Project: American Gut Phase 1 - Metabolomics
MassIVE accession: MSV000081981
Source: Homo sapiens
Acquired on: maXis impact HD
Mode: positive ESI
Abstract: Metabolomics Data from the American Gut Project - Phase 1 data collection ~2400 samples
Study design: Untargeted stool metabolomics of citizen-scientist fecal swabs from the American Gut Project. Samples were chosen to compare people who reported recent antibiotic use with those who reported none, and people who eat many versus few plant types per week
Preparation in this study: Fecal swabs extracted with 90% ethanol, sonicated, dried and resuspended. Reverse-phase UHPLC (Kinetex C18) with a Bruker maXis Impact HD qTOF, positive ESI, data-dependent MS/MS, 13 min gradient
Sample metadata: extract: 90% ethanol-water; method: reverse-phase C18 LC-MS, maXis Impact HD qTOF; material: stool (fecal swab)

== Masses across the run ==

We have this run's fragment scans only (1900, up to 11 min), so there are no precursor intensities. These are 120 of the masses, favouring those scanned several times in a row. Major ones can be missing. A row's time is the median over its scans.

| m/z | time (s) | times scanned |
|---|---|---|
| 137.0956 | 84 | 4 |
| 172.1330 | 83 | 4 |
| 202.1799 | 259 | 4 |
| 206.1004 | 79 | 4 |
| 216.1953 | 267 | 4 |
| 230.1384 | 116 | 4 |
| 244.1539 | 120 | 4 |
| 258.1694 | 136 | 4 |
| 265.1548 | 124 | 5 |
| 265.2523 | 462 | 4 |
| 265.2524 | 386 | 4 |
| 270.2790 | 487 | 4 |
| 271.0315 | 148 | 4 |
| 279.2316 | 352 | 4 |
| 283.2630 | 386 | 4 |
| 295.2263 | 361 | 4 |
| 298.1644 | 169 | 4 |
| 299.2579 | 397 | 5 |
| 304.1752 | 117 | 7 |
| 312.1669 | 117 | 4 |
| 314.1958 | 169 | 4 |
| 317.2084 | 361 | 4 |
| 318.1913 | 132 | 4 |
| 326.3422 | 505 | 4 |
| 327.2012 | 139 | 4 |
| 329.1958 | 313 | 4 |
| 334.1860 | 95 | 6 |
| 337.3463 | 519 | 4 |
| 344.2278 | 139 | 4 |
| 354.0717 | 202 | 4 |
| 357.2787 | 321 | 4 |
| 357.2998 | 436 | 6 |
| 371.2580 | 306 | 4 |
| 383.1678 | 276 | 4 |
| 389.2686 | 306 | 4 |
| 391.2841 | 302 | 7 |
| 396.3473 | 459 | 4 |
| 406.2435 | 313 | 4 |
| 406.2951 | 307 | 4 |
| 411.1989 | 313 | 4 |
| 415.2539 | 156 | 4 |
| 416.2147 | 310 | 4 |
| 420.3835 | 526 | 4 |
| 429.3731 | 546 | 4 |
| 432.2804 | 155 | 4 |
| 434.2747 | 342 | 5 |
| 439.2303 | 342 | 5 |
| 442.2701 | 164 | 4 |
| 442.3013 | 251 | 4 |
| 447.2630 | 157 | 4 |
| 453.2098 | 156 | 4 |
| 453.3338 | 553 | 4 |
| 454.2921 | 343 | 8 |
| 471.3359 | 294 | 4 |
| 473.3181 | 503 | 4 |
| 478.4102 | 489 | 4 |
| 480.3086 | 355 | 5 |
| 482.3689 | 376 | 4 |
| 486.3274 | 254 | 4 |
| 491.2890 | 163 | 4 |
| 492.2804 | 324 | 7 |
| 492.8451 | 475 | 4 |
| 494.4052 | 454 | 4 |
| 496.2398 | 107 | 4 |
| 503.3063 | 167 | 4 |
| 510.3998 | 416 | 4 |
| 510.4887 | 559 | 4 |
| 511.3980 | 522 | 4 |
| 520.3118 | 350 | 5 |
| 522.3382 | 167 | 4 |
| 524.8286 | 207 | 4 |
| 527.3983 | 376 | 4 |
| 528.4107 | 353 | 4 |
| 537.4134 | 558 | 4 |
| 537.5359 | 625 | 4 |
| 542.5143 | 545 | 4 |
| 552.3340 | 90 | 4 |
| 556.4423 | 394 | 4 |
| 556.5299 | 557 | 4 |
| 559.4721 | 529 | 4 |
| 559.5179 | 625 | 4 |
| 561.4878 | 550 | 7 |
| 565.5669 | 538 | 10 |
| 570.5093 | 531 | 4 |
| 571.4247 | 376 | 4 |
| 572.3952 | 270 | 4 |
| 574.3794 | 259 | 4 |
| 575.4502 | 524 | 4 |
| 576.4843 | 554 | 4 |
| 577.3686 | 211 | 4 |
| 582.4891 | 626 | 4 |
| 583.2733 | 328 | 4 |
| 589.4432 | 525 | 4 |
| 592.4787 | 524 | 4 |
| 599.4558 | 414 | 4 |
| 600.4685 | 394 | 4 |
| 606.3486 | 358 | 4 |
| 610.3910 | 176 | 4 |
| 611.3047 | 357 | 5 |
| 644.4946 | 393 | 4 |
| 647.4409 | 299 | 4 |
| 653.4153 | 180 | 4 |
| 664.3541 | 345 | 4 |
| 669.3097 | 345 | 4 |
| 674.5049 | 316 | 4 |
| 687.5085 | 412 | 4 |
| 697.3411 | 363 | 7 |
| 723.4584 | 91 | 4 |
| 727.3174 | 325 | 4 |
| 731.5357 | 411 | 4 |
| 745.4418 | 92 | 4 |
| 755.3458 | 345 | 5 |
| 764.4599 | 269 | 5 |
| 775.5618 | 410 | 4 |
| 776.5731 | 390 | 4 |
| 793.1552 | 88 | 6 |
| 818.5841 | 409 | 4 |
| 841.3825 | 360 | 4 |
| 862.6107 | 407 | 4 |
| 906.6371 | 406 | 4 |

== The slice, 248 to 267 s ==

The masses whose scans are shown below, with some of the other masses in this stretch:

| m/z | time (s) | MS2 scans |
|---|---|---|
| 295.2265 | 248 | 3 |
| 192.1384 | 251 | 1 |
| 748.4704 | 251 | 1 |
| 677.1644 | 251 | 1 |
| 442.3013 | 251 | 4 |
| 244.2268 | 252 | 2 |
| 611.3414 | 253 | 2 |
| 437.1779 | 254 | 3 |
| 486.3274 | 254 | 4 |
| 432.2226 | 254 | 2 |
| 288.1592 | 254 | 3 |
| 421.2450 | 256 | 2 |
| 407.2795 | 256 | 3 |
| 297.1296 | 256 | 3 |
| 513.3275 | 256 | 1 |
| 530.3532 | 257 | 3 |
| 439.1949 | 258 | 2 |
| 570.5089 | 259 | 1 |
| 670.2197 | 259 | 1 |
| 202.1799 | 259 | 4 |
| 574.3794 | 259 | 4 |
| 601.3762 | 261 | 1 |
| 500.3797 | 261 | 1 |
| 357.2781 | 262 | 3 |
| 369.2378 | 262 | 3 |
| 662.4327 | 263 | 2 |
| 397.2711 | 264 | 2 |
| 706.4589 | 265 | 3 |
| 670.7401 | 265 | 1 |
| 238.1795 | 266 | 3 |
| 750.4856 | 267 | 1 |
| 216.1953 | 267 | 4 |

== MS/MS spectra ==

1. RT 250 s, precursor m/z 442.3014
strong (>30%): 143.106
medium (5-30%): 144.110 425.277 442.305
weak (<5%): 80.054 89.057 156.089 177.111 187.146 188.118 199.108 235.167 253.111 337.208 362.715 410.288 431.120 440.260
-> [M+NH4]+ of C20H40O9; best candidate, uncertain: CCCCCC(=O)OCCOCCOCCOCCOCCOCCOCCO. This scan alone may not settle the call.
Fragment ions:
143.106 C8H15O2+
442.305 precursor
Chance of each structure for C20H40O9 [M+NH4]+:
CCCCCC(=O)OCCOCCOCCOCCOCCOCCOCCO (0.60)
other (0.40)

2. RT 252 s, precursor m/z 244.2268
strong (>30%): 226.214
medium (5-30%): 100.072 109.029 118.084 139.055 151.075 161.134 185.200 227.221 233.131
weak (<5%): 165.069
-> Best ion formula, uncertain: C14H30NO2+. This scan alone may not settle the call.

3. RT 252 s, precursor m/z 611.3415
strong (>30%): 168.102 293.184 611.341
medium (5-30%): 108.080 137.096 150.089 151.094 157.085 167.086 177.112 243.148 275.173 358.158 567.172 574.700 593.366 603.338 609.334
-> Best ion formula, uncertain: C33H47N4O7+. This scan alone may not settle the call.
Fragment ions:
108.080 C7H10N+
137.096 C9H13O+
150.089 C7H10N4+•
157.085 C8H13O3+
167.086 C13H11+
168.102 C9H14NO2+
243.148 C15H19N2O+
293.184 C16H25N2O3+
611.341 precursor

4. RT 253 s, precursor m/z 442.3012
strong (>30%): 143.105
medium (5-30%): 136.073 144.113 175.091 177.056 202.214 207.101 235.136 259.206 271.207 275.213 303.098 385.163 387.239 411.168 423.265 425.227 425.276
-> Best ion formula, uncertain: C20H44NO9+. This scan alone may not settle the call. Much of the strong signal is not assigned to this ion.

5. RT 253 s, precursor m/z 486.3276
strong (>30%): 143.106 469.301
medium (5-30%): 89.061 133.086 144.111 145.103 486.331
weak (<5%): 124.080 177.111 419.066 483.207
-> Best ion formula, uncertain: C22H48NO10+. This ion alone may not settle the call.
Fragment ions:
143.106 C8H15O2+
469.301 C22H45O10+ (NH3 lost)
486.331 precursor

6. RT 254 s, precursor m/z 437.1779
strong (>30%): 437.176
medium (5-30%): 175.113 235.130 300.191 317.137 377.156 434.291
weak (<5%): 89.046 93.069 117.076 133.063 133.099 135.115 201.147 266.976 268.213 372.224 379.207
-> Best ion formula, uncertain: C20H30NaO9+.

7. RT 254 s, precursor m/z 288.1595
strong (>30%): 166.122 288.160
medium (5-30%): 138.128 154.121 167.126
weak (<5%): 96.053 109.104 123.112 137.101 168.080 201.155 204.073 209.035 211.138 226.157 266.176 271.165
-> Likely formula C17H21NO3 ([M+H]+, ion C17H22NO3+). This scan alone may not settle the call.
Fragment ions:
138.128 C9H16N+ (C8H6O3 lost)
166.122 C10H16NO+ (C7H6O2 lost)
288.160 precursor

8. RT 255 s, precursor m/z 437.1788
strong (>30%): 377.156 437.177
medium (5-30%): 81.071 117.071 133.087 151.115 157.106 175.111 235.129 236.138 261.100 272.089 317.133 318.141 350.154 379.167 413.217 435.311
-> Best ion formula, uncertain: C20H30NaO9+. This scan alone may not settle the call.

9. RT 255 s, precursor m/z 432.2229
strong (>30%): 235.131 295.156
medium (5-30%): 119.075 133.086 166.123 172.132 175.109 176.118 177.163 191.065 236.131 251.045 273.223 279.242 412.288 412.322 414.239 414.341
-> The ion is C20H34NO9+. This scan alone may not settle the call.

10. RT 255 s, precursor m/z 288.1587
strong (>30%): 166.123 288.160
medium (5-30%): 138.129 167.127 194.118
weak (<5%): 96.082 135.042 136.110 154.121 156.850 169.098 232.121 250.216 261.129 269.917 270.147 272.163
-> Likely formula C17H21NO3 ([M+H]+, ion C17H22NO3+).
Fragment ions:
166.123 C10H16NO+ (C7H6O2 lost)
194.118 C11H16NO2+ (C6H6O lost)
288.160 precursor

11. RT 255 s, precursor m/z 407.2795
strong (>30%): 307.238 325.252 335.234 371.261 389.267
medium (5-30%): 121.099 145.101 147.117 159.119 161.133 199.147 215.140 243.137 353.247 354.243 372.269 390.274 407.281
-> Likely formula C24H38O5 ([M+H]+, ion C24H39O5+).

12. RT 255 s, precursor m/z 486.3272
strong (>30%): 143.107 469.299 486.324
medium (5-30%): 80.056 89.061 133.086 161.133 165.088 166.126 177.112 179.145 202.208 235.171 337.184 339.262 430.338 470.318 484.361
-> Likely formula C22H44O10 ([M+NH4]+, ion C22H48NO10+). This scan alone may not settle the call.
Fragment ions:
143.107 C8H15O2+
469.299 C22H45O10+ (NH3 lost)
486.324 precursor
Chance of each structure for C22H44O10 [M+NH4]+:
CCCCCC(=O)OCCOCCOCCOCCOCCOCCOCCOCCO (0.41)
other (0.59)

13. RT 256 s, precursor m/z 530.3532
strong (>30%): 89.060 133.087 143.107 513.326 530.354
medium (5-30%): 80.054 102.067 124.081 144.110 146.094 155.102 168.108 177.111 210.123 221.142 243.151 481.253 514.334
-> [M+NH4]+ of C24H48O11; best candidate, uncertain: CCCCCC(=O)OCCOCCOCCOCCOCCOCCOCCOCCOCCO. This scan alone may not settle the call.
Fragment ions:
89.060 C4H9O2+
143.107 C8H15O2+
513.326 C24H49O11+ (NH3 lost)
530.354 precursor
Chance of each structure for C24H48O11 [M+NH4]+:
CCCCCC(=O)OCCOCCOCCOCCOCCOCCOCCOCCOCCO (0.67)
other (0.33)

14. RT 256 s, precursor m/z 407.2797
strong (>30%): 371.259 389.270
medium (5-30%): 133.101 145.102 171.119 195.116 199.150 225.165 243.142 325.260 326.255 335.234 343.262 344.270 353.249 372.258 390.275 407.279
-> The ion is C24H39O5+. This scan alone may not settle the call.

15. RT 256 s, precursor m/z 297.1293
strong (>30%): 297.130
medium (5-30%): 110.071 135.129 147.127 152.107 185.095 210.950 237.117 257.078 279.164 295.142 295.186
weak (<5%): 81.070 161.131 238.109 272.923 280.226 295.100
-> Best ion formula, uncertain: C13H22NaO6+. This scan alone may not settle the call.

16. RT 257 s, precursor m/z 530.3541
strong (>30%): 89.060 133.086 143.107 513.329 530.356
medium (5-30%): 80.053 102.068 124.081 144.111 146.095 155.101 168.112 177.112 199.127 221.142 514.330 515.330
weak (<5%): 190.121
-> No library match. No formula scored well. By mass alone: 143.107 C8H15O2+.

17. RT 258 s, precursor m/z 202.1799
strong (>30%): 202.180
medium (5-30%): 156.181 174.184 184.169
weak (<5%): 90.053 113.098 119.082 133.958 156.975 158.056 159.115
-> Likely formula C11H23NO2 ([M+H]+, ion C11H24NO2+).

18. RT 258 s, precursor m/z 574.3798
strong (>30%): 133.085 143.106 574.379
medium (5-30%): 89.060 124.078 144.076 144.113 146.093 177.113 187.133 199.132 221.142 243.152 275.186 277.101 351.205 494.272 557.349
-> [M+NH4]+ of C26H52O12; best candidate, uncertain: CCCCCC(=O)OCCOCCOCCOCCOCCOCCOCCOCCOCCOCCO.
Fragment ions:
89.060 C4H9O2+
143.106 C8H15O2+
187.133 C10H19O3+
199.132 C11H19O3+
574.379 precursor
Chance of each structure for C26H52O12 [M+NH4]+:
CCCCCC(=O)OCCOCCOCCOCCOCCOCCOCCOCCOCCOCCO (0.64)
CCC(C)(C)C(=O)OCCOCCOCCOCCOCCOCCOCCOCCOCCOCCO (0.04)
other (0.32)

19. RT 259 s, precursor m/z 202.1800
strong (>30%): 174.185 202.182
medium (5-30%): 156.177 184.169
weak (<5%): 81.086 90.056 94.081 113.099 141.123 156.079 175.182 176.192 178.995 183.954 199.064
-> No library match. Candidate ion formulas, none certain: C11H24NO2+ 0.85. The first would be C11H23NO2 as [M+H]+. Assuming C11H24NO2+: fragment formulas: 184.169 C11H22NO+, 174.185 C10H24NO+. Precursor loses H2O to 184.169, CO to 174.185.

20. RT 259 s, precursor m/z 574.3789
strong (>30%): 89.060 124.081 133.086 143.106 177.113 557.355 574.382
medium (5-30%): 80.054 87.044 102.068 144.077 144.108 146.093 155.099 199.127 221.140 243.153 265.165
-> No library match. No formula scored well. By mass alone: 144.077 C5H10N3O2+, 143.106 C8H15O2+, 89.060 C4H9O2+, 87.044 C4H7O2+. Possible markers: 89.060 (polyethylene glycol unit).

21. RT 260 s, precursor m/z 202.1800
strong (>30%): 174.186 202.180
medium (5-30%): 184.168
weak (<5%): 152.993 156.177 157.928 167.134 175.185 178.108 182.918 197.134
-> The ion is C11H24NO2+. This scan alone may not settle the call.

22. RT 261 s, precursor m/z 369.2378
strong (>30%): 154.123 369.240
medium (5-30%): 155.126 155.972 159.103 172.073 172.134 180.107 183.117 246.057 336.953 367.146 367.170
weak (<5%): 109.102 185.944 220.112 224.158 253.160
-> Best ion formula, uncertain: C19H33N2O5+.
Fragment ions:
154.123 C9H16NO+
172.134 C9H18NO2+ (C10H15NO3 lost)
183.117 C14H15+
369.240 precursor

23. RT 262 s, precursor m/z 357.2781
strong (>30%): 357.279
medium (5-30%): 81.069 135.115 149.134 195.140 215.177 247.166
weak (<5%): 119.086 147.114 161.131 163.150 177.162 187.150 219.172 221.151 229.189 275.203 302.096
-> The ion is C24H37O2+.

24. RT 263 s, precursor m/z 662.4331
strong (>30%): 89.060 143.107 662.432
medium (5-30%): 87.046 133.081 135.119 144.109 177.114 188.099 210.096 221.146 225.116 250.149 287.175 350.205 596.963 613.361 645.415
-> The ion is C30H64NO14+. This scan alone may not settle the call.
Fragment ions:
89.060 C4H9O2+
143.107 C8H15O2+
210.096 C7H16NO6+
662.432 precursor

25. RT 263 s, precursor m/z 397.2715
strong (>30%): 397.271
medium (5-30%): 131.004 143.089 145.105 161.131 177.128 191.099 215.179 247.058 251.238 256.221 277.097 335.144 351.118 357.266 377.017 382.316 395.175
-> Best ion formula, uncertain: C24H38NaO3+. This scan alone may not settle the call.

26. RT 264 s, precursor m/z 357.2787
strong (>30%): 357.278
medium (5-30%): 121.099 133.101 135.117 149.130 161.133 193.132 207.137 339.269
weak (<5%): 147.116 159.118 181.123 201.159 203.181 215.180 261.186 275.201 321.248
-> The ion is C24H37O2+.

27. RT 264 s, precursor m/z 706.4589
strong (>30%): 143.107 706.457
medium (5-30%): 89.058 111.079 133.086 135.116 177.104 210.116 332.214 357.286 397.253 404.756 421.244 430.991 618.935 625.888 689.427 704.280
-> Best ion formula, uncertain: C32H68NO15+. This scan alone may not settle the call.
Fragment ions:
135.116 C10H15+
143.107 C8H15O2+
706.457 precursor

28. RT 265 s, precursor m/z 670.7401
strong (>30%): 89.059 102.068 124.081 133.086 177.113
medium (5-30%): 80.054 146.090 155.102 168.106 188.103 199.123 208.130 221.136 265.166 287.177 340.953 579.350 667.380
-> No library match. No formula scored well. By mass alone: 89.059 C4H9O2+. Possible markers: 89.059 (polyethylene glycol unit).

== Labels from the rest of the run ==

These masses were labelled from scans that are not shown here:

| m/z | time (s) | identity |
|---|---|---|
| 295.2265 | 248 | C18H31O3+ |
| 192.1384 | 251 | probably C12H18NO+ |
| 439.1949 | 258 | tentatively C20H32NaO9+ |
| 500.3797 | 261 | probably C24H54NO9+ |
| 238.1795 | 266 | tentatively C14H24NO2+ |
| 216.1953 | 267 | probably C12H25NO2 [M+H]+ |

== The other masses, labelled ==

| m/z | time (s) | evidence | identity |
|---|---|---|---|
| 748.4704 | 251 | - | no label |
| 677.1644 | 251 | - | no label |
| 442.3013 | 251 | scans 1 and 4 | tentatively CCCCCC(=O)OCCOCCOCCOCCOCCOCCOCCO, C20H40O9 [M+NH4]+, usually a lab contaminant |
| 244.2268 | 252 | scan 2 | tentatively C14H30NO2+ |
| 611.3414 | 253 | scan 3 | tentatively C33H47N4O7+ |
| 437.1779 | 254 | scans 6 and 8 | tentatively C20H30NaO9+ |
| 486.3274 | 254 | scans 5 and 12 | probably C22H44O10 [M+NH4]+ |
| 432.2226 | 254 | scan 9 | probably C20H34NO9+ |
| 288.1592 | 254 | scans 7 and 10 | probably C17H21NO3 [M+H]+ |
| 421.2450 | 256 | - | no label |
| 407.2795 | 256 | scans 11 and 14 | probably C24H38O5 [M+H]+ |
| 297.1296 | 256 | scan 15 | tentatively C13H22NaO6+ |
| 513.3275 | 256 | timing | probably [M+H]+ of the molecule that gives 530.3532 (tentatively CCCCCC(=O)OCCOCCOCCOCCOCCOCCOCCOCCOCCO), usually a lab contaminant |
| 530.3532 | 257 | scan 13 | tentatively CCCCCC(=O)OCCOCCOCCOCCOCCOCCOCCOCCOCCO, C24H48O11 [M+NH4]+, usually a lab contaminant |
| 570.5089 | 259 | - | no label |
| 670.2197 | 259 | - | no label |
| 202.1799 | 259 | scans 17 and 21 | probably C11H23NO2 [M+H]+ |
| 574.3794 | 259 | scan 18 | tentatively CCCCCC(=O)OCCOCCOCCOCCOCCOCCOCCOCCOCCOCCO, C26H52O12 [M+NH4]+, usually a lab contaminant |
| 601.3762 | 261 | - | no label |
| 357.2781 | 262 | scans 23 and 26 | probably C24H37O2+ |
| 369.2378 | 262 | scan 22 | tentatively C19H33N2O5+ |
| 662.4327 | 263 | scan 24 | probably C30H64NO14+ |
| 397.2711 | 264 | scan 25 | tentatively C24H38NaO3+ |
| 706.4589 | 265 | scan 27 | tentatively C32H68NO15+ |
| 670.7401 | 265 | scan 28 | no label |
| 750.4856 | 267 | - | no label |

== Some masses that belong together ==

- At 257 s, 2 masses probably come from one molecule, tentatively CCCCCC(=O)OCCOCCOCCOCCOCCOCCOCCOCCOCCO (C24H48O11), usually a lab contaminant: 530.3532 [M+NH4]+ and 513.3275 [M+H]+.